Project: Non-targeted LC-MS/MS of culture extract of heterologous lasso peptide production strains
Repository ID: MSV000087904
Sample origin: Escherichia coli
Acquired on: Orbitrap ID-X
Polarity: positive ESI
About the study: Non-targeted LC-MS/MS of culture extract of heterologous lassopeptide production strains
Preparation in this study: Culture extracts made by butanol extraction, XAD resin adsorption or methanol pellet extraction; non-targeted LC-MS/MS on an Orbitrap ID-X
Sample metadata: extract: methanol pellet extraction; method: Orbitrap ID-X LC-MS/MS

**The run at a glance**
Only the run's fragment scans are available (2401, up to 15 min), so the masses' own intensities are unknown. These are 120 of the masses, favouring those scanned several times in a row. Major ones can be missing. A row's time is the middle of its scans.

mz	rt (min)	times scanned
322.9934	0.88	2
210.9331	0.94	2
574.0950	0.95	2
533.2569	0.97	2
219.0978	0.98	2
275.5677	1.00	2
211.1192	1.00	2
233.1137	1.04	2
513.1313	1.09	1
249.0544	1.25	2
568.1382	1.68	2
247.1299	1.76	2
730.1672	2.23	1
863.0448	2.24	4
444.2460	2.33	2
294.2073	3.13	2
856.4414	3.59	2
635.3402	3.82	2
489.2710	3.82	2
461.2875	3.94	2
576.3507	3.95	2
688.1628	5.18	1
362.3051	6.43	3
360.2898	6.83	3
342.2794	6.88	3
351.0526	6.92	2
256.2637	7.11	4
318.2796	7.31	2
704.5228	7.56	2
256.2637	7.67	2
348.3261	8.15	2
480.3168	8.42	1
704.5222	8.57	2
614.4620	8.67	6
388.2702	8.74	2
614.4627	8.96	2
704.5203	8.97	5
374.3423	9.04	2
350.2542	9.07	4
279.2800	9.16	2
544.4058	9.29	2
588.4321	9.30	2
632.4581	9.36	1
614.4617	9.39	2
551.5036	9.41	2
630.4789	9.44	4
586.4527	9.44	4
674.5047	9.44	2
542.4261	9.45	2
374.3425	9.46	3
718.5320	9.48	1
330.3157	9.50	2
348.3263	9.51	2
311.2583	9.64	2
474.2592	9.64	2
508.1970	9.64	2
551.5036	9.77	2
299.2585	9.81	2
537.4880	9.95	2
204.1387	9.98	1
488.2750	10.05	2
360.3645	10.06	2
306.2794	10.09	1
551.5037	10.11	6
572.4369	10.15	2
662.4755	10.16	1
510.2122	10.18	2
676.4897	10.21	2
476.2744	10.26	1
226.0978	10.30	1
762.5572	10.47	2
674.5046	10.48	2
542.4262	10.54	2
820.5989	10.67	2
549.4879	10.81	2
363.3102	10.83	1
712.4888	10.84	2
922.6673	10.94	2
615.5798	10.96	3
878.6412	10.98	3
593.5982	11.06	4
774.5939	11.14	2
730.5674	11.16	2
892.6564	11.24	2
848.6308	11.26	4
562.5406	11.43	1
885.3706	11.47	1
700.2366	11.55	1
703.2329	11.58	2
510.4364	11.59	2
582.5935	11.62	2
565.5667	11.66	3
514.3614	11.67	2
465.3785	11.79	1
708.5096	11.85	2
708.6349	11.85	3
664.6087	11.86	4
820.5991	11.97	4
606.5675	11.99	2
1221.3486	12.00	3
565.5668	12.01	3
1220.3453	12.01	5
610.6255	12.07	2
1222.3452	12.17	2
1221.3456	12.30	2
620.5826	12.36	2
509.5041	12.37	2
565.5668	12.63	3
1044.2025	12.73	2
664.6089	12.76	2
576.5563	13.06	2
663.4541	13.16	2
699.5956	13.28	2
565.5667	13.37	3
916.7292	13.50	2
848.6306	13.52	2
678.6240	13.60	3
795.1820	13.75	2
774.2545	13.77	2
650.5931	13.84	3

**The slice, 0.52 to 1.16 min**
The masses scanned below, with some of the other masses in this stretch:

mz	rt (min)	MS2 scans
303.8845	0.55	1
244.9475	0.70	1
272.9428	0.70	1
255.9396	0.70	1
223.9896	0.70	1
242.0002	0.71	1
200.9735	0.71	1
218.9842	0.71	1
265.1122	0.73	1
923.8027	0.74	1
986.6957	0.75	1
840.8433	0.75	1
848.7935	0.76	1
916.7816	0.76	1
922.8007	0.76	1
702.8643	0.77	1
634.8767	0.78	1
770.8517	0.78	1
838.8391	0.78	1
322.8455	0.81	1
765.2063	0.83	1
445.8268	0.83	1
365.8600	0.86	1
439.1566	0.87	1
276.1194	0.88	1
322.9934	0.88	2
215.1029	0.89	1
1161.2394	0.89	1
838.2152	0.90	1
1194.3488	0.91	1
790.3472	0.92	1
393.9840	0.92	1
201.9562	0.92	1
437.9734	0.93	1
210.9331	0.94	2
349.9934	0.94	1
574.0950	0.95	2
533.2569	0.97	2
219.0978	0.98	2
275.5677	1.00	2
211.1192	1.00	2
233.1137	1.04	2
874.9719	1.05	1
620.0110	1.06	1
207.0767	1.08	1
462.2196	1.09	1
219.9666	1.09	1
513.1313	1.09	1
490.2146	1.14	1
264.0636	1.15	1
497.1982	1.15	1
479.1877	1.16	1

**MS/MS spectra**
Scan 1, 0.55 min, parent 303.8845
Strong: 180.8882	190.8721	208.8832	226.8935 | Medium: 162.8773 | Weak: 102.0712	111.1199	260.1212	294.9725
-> Reads as inorganic or metal-containing ion.

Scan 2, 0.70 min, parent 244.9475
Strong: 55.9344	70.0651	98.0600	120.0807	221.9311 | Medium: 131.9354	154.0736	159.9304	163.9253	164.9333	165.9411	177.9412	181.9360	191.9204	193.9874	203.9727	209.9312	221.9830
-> Reads as inorganic or metal-containing ion. A better scan would help confirm this.

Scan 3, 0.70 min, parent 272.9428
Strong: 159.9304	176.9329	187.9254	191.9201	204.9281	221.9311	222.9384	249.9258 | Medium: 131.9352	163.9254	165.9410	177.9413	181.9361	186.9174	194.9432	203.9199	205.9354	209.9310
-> Reads as inorganic or metal-containing ion.

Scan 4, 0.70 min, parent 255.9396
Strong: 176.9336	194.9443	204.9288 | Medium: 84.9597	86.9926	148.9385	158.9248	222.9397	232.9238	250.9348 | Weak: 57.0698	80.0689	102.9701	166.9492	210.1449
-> Reads as inorganic or metal-containing ion.

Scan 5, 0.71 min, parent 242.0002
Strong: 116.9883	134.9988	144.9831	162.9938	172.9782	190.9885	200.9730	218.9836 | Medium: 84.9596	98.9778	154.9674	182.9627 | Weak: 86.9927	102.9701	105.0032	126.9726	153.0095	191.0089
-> Ion formula probably C13H5ClNO2+. This ion alone may not settle the call.

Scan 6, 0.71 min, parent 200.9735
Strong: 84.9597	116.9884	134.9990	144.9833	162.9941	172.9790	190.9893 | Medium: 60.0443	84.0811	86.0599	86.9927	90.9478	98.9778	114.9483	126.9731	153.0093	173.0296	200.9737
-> Ion formula probably C11H2ClO2+. Some main peaks are unassigned, so the spectrum may be mixed.

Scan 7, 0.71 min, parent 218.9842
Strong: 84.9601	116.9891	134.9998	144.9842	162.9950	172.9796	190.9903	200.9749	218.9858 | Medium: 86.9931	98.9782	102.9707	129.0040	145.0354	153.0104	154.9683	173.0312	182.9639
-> Losses from the precursor: C2H2O3 to 144.9842. No confident formula. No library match.

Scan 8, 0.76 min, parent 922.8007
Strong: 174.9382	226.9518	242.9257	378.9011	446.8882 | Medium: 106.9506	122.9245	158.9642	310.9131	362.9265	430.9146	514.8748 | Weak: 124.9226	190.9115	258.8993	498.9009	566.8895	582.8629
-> Probably not a sample metabolite as such: salt cluster ion, C13H9O22F6Na11K+.

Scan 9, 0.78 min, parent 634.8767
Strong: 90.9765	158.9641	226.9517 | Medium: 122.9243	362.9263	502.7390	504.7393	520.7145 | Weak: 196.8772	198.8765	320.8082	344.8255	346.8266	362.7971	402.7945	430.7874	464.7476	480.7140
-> Reads as salt cluster ion.

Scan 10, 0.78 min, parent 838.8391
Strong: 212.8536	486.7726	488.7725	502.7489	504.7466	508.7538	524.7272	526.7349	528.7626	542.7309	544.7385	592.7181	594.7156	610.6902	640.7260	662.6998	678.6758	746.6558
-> Reads as salt cluster ion. A better scan would help confirm this.

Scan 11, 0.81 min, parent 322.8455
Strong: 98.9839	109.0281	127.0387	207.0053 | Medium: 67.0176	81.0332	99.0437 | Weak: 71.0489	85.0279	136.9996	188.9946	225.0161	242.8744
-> Small ions: 109.0281 C6H5O2+, 99.0437 C5H7O2+, 81.0332 C5H5O+, 67.0176 C4H3O+. No confident formula. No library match.

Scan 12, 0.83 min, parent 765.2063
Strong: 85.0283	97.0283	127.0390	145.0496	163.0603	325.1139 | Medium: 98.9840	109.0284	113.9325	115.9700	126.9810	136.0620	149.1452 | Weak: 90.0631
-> Small ions: 163.0603 C6H11O5+, 145.0496 C6H9O4+, 136.0620 C5H6N5+, 127.0390 C6H7O3+, 109.0284 C6H5O2+, 97.0283 C5H5O2+, 85.0283 C4H5O2+. No confident formula. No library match.

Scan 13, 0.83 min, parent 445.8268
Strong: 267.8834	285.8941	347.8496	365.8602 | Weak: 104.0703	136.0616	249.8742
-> Reads as inorganic or metal-containing ion.

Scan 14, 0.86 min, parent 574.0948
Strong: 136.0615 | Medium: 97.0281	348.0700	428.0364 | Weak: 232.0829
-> Likely formula C16H25N5O14P2 ([M+H]+, ion C16H26N5O14P2+).
Assigned peaks: m/z 428.0364 C10H16N5O10P2+ (loss of C6H10O4); m/z 348.0700 C10H15N5O7P+; m/z 232.0829 C10H10N5O2+; m/z 136.0615 C5H6N5+; m/z 97.0281 C5H5O2+
Structure candidates for C16H25N5O14P2 [M+H]+, most likely first: CC1OC(OP(=O)(O)OP(=O)(O)OCC2OC(n3cnc4c(N)ncnc43)C(O)C2O)C(O)C(O)C1O (0.17); CC(OP(=O)(OCC1OC(n2cnc3c(N)ncnc32)C(O)C1O)OP(=O)(O)O)C(O)C(O)C(O)C=O (0.04); not listed (0.79)

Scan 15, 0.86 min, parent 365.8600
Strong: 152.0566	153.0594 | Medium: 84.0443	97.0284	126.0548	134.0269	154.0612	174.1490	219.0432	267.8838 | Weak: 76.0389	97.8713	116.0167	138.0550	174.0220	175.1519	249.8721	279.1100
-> Small ions: 154.0612 C6H8N3O2+, 126.0548 C6H8NO2+, 97.0284 C5H5O2+, 84.0443 C4H6NO+. No confident formula. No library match.

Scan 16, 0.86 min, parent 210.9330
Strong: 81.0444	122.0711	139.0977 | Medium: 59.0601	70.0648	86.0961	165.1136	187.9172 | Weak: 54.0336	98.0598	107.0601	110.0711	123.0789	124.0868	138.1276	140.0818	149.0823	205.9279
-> No confident formula. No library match.

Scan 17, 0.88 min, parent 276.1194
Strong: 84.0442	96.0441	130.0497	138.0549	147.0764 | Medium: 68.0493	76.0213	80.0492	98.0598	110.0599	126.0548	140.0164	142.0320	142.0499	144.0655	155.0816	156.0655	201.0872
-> Ion formula probably C10H18N3O6+.
Assigned peaks: m/z 201.0872 C8H13N2O4+ (loss of C2H5NO2); m/z 156.0655 C7H10NO3+ (loss of C3H8N2O3); m/z 155.0816 C7H11N2O2+ (loss of C3H7NO4); m/z 147.0764 C5H11N2O3+ (loss of C5H7NO3); m/z 144.0655 C6H10NO3+ (loss of C4H8N2O3); m/z 142.0499 C6H8NO3+ (loss of C4H10N2O3); m/z 138.0549 C7H8NO2+ (loss of C3H10N2O4); m/z 130.0497 C5H8NO3+ (loss of C5H10N2O3); m/z 126.0548 C6H8NO2+ (loss of C4H10N2O4); m/z 110.0599 C6H8NO+ (loss of C4H10N2O5); m/z 98.0598 C5H8NO+ (loss of C5H10N2O5); m/z 96.0441 C5H6NO+ (loss of C5H12N2O5); m/z 84.0442 C4H6NO+ (loss of C6H12N2O5); m/z 80.0492 C5H6N+ (loss of C5H12N2O6); m/z 68.0493 C4H6N+

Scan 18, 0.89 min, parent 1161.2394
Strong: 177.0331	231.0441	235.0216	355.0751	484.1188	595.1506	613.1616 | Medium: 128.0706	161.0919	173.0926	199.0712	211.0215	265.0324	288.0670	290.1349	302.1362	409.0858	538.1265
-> Small ions: 161.0919 C6H13N2O3+, 128.0706 C6H10NO2+. No confident formula. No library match.

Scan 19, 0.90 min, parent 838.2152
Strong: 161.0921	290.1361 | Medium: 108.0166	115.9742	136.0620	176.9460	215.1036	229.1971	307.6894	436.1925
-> Small ions: 161.0921 C6H13N2O3+, 136.0620 C5H6N5+. No confident formula. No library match.

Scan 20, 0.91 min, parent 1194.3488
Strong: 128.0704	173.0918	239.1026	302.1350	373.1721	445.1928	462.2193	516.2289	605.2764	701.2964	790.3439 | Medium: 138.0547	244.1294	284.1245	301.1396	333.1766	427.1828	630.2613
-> Tentatively CC(=O)NC1C(OP(=O)(O)OP(=O)(O)OCC2OC(n3ccc(=O)[nH]c3=O)C(O)C2O)OC(CO)C(O)C1OC(C)C(=O)NC(C)C(=O)NC(CCC(=O)NC(CCCC(N)C(=O)O)C(=O)NC(C)C(=O)NC(C)C(=O)O)C(=O)O or a related isomer (C41H65N9O28P2, [M+H]+).
Assigned peaks: m/z 239.1026 C11H15N2O4+; m/z 128.0704 C6H10NO2+
Structure candidates for C41H65N9O28P2 [M+H]+, most likely first: CC(=O)NC1C(OP(=O)(O)OP(=O)(O)OCC2OC(n3ccc(=O)[nH]c3=O)C(O)C2O)OC(CO)C(O)C1OC(C)C(=O)NC(C)C(=O)NC(CCC(=O)NC(CCCC(N)C(=O)O)C(=O)NC(C)C(=O)NC(C)C(=O)O)C(=O)O (0.41); CC(=O)NC1C(OP(=O)(O)OP(=O)(O)OCC2OC(n3ccc(=O)[nH]c3=O)C(O)C2O)OC(CO)C(O)C1OC(C)C(=O)NC(C)C(=O)NC(CCC(=O)O)C(=O)NC(CCCC(N)C(=O)O)C(=O)NC(C)C(=O)NC(C)C(=O)O (0.07); CC(=O)NC1C(OP(=O)(O)OP(=O)(O)OCC2OC(n3ccc(=O)[nH]c3=O)C(O)C2O)OC(CO)C(O)C1OC(C)C(=O)NC(C)C(=O)NC(CCC(=O)NC(CCCC(N)C(=O)NC(C)C(=O)NC(C)C(=O)O)C(=O)O)C(=O)O (0.03); not listed (0.49)

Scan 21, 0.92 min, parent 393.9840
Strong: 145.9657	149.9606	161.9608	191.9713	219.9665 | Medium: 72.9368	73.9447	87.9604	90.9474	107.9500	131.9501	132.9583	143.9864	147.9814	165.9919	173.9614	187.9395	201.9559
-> Reads as inorganic or metal-containing ion.

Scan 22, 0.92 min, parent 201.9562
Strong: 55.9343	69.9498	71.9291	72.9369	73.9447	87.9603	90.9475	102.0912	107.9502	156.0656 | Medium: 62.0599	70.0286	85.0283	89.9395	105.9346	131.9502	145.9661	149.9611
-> Reads as inorganic or metal-containing ion.

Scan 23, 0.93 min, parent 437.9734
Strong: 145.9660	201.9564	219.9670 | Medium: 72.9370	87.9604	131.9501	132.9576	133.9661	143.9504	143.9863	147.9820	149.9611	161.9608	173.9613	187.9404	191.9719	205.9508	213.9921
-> Reads as inorganic or metal-containing ion.

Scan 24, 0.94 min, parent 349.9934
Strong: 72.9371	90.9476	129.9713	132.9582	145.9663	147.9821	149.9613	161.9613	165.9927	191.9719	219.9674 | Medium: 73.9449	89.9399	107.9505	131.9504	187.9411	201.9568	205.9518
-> Reads as inorganic or metal-containing ion.

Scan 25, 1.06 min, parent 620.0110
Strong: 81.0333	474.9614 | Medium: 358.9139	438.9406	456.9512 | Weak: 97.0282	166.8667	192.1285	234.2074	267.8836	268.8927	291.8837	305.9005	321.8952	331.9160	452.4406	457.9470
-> Reads as inorganic or metal-containing ion.

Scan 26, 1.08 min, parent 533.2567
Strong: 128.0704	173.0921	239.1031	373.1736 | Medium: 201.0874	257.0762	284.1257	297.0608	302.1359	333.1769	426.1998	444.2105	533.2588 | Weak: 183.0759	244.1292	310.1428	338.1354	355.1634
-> Tentatively CC(N)C(=O)NC(CCC(=O)NC(CCCC(N)C(=O)O)C(=O)NC(C)C(=O)NC(C)C(=O)O)C(=O)O or a related isomer (C21H36N6O10, [M+H]+). Class: Carboxylic acids and derivatives.
Assigned peaks: m/z 533.2588 precursor; m/z 333.1769 C13H25N4O6+; m/z 302.1359 C14H22O7+•; m/z 297.0608 C13H13O8+; m/z 257.0762 C10H13N2O6+; m/z 244.1292 C10H18N3O4+; m/z 183.0759 C8H11N2O3+; m/z 173.0921 C7H13N2O3+; m/z 128.0704 C6H10NO2+

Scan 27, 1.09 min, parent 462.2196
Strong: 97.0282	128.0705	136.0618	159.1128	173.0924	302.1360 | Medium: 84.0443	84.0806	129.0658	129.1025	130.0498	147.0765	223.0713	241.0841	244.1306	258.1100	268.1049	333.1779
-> Likely formula C18H31N5O9 ([M+H]+, ion C18H32N5O9+). A better scan would help confirm this.
Assigned peaks: m/z 302.1360 C14H22O7+•; m/z 258.1100 C12H18O6+•; m/z 223.0713 C10H11N2O4+; m/z 173.0924 C7H13N2O3+; m/z 159.1128 C7H15N2O2+; m/z 147.0765 C5H11N2O3+; m/z 136.0618 C5H6N5+; m/z 130.0498 C5H8NO3+; m/z 129.1025 C6H13N2O+; m/z 129.0658 C5H9N2O2+; m/z 128.0705 C6H10NO2+; m/z 97.0282 C5H5O2+; m/z 84.0806 C5H10N+; m/z 84.0443 C4H6NO+
Structure candidates for C18H31N5O9 [M+H]+, most likely first: CC(C)C(NC(=O)C(N)CO)C(=O)NC(CCC(=O)O)C(=O)NC(CCC(N)=O)C(=O)O (in silico) (0.10); not listed (0.90)

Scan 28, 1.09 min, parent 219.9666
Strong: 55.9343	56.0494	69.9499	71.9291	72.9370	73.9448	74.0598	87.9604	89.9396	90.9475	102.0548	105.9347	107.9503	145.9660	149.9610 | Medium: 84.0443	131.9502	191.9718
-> Reads as inorganic or metal-containing ion.

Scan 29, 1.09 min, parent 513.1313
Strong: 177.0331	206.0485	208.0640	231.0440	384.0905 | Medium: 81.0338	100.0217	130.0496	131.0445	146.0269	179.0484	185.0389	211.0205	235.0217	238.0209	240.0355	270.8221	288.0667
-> Small ions: 130.0496 C5H8NO3+, 81.0338 C5H5O+. No confident formula. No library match.

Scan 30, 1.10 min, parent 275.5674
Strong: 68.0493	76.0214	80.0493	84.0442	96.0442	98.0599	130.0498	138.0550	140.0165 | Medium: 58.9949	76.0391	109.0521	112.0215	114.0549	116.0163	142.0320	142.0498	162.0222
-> Small ions: 68.0493 C4H6N+. No confident formula. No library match.

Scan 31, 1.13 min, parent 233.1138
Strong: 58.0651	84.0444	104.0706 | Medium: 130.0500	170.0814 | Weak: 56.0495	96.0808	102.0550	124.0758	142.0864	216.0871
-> Likely gamma-Glutamyl-2-aminobutyric acid, CCC(NC(=O)CCC(N)C(=O)O)C(=O)O (C9H16N2O5, [M+H]+).
Assigned peaks: m/z 170.0814 C8H12NO3+ (loss of CH5NO2); m/z 142.0864 C7H12NO2+ (loss of C2H5NO3); m/z 130.0500 C5H8NO3+ (loss of C4H9NO2); m/z 104.0706 C4H10NO2+ (loss of C5H7NO3); m/z 84.0444 C4H6NO+ (loss of C5H11NO4); m/z 58.0651 C3H8N+ (loss of C6H9NO5)
Structure candidates for C9H16N2O5 [M+H]+, most likely first: gamma-Glutamyl-2-aminobutyric acid, CCC(NC(=O)CCC(N)C(=O)O)C(=O)O (0.83); not listed (0.17)

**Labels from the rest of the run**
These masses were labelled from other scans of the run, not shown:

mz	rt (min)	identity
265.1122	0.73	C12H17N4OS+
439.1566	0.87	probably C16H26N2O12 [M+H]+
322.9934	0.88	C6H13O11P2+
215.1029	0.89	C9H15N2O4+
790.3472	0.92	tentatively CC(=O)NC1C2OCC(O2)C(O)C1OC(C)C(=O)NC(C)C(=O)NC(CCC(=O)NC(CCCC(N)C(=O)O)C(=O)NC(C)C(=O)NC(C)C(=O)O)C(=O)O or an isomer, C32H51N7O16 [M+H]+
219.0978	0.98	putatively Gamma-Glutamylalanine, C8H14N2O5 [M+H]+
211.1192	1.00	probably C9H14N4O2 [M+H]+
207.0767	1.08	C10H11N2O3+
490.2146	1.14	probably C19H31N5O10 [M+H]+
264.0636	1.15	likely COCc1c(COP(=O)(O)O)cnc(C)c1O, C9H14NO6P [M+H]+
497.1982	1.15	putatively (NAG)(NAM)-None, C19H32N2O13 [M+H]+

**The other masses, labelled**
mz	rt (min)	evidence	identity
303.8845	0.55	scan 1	probably an inorganic or metal-containing ion
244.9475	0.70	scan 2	probably an inorganic or metal-containing ion
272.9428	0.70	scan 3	probably an inorganic or metal-containing ion
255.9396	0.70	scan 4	probably an inorganic or metal-containing ion
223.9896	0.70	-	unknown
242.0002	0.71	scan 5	tentatively C13H5ClNO2+
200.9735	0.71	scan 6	tentatively C11H2ClO2+ (the spectrum may be mixed)
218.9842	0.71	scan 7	unknown
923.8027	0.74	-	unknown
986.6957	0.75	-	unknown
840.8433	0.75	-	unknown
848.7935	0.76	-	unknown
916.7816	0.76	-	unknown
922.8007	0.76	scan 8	probably a salt cluster ion
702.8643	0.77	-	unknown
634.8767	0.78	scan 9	probably a salt cluster ion
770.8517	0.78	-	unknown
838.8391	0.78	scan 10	probably a salt cluster ion
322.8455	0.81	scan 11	unknown
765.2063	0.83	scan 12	unknown
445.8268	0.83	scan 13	probably an inorganic or metal-containing ion
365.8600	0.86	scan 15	unknown
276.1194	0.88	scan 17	tentatively C10H18N3O6+
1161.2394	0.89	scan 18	unknown
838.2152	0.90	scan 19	unknown
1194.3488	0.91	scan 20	tentatively CC(=O)NC1C(OP(=O)(O)OP(=O)(O)OCC2OC(n3ccc(=O)[nH]c3=O)C(O)C2O)OC(CO)C(O)C1OC(C)C(=O)NC(C)C(=O)NC(CCC(=O)NC(CCCC(N)C(=O)O)C(=O)NC(C)C(=O)NC(C)C(=O)O)C(=O)O or an isomer, C41H65N9O28P2 [M+H]+
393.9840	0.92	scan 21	probably an inorganic or metal-containing ion
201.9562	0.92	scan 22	probably an inorganic or metal-containing ion
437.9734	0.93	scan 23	probably an inorganic or metal-containing ion
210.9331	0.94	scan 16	unknown
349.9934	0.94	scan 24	probably an inorganic or metal-containing ion
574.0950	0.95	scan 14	probably C16H25N5O14P2 [M+H]+
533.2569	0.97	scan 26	tentatively CC(N)C(=O)NC(CCC(=O)NC(CCCC(N)C(=O)O)C(=O)NC(C)C(=O)NC(C)C(=O)O)C(=O)O or an isomer, C21H36N6O10 [M+H]+
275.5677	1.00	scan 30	unknown
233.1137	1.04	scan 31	likely gamma-Glutamyl-2-aminobutyric acid, C9H16N2O5 [M+H]+
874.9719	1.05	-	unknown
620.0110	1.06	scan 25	probably an inorganic or metal-containing ion
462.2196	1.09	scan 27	probably C18H31N5O9 [M+H]+
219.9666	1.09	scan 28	probably an inorganic or metal-containing ion
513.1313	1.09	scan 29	unknown
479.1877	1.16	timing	probably [M+H-H2O]+ of the molecule that gives 497.1982 (putatively (NAG)(NAM)-None)

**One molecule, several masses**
- At 1.15 min, 2 masses probably come from one molecule, putatively (NAG)(NAM)-None (C19H32N2O13): 497.1982 [M+H]+ and 479.1877 [M+H-H2O]+.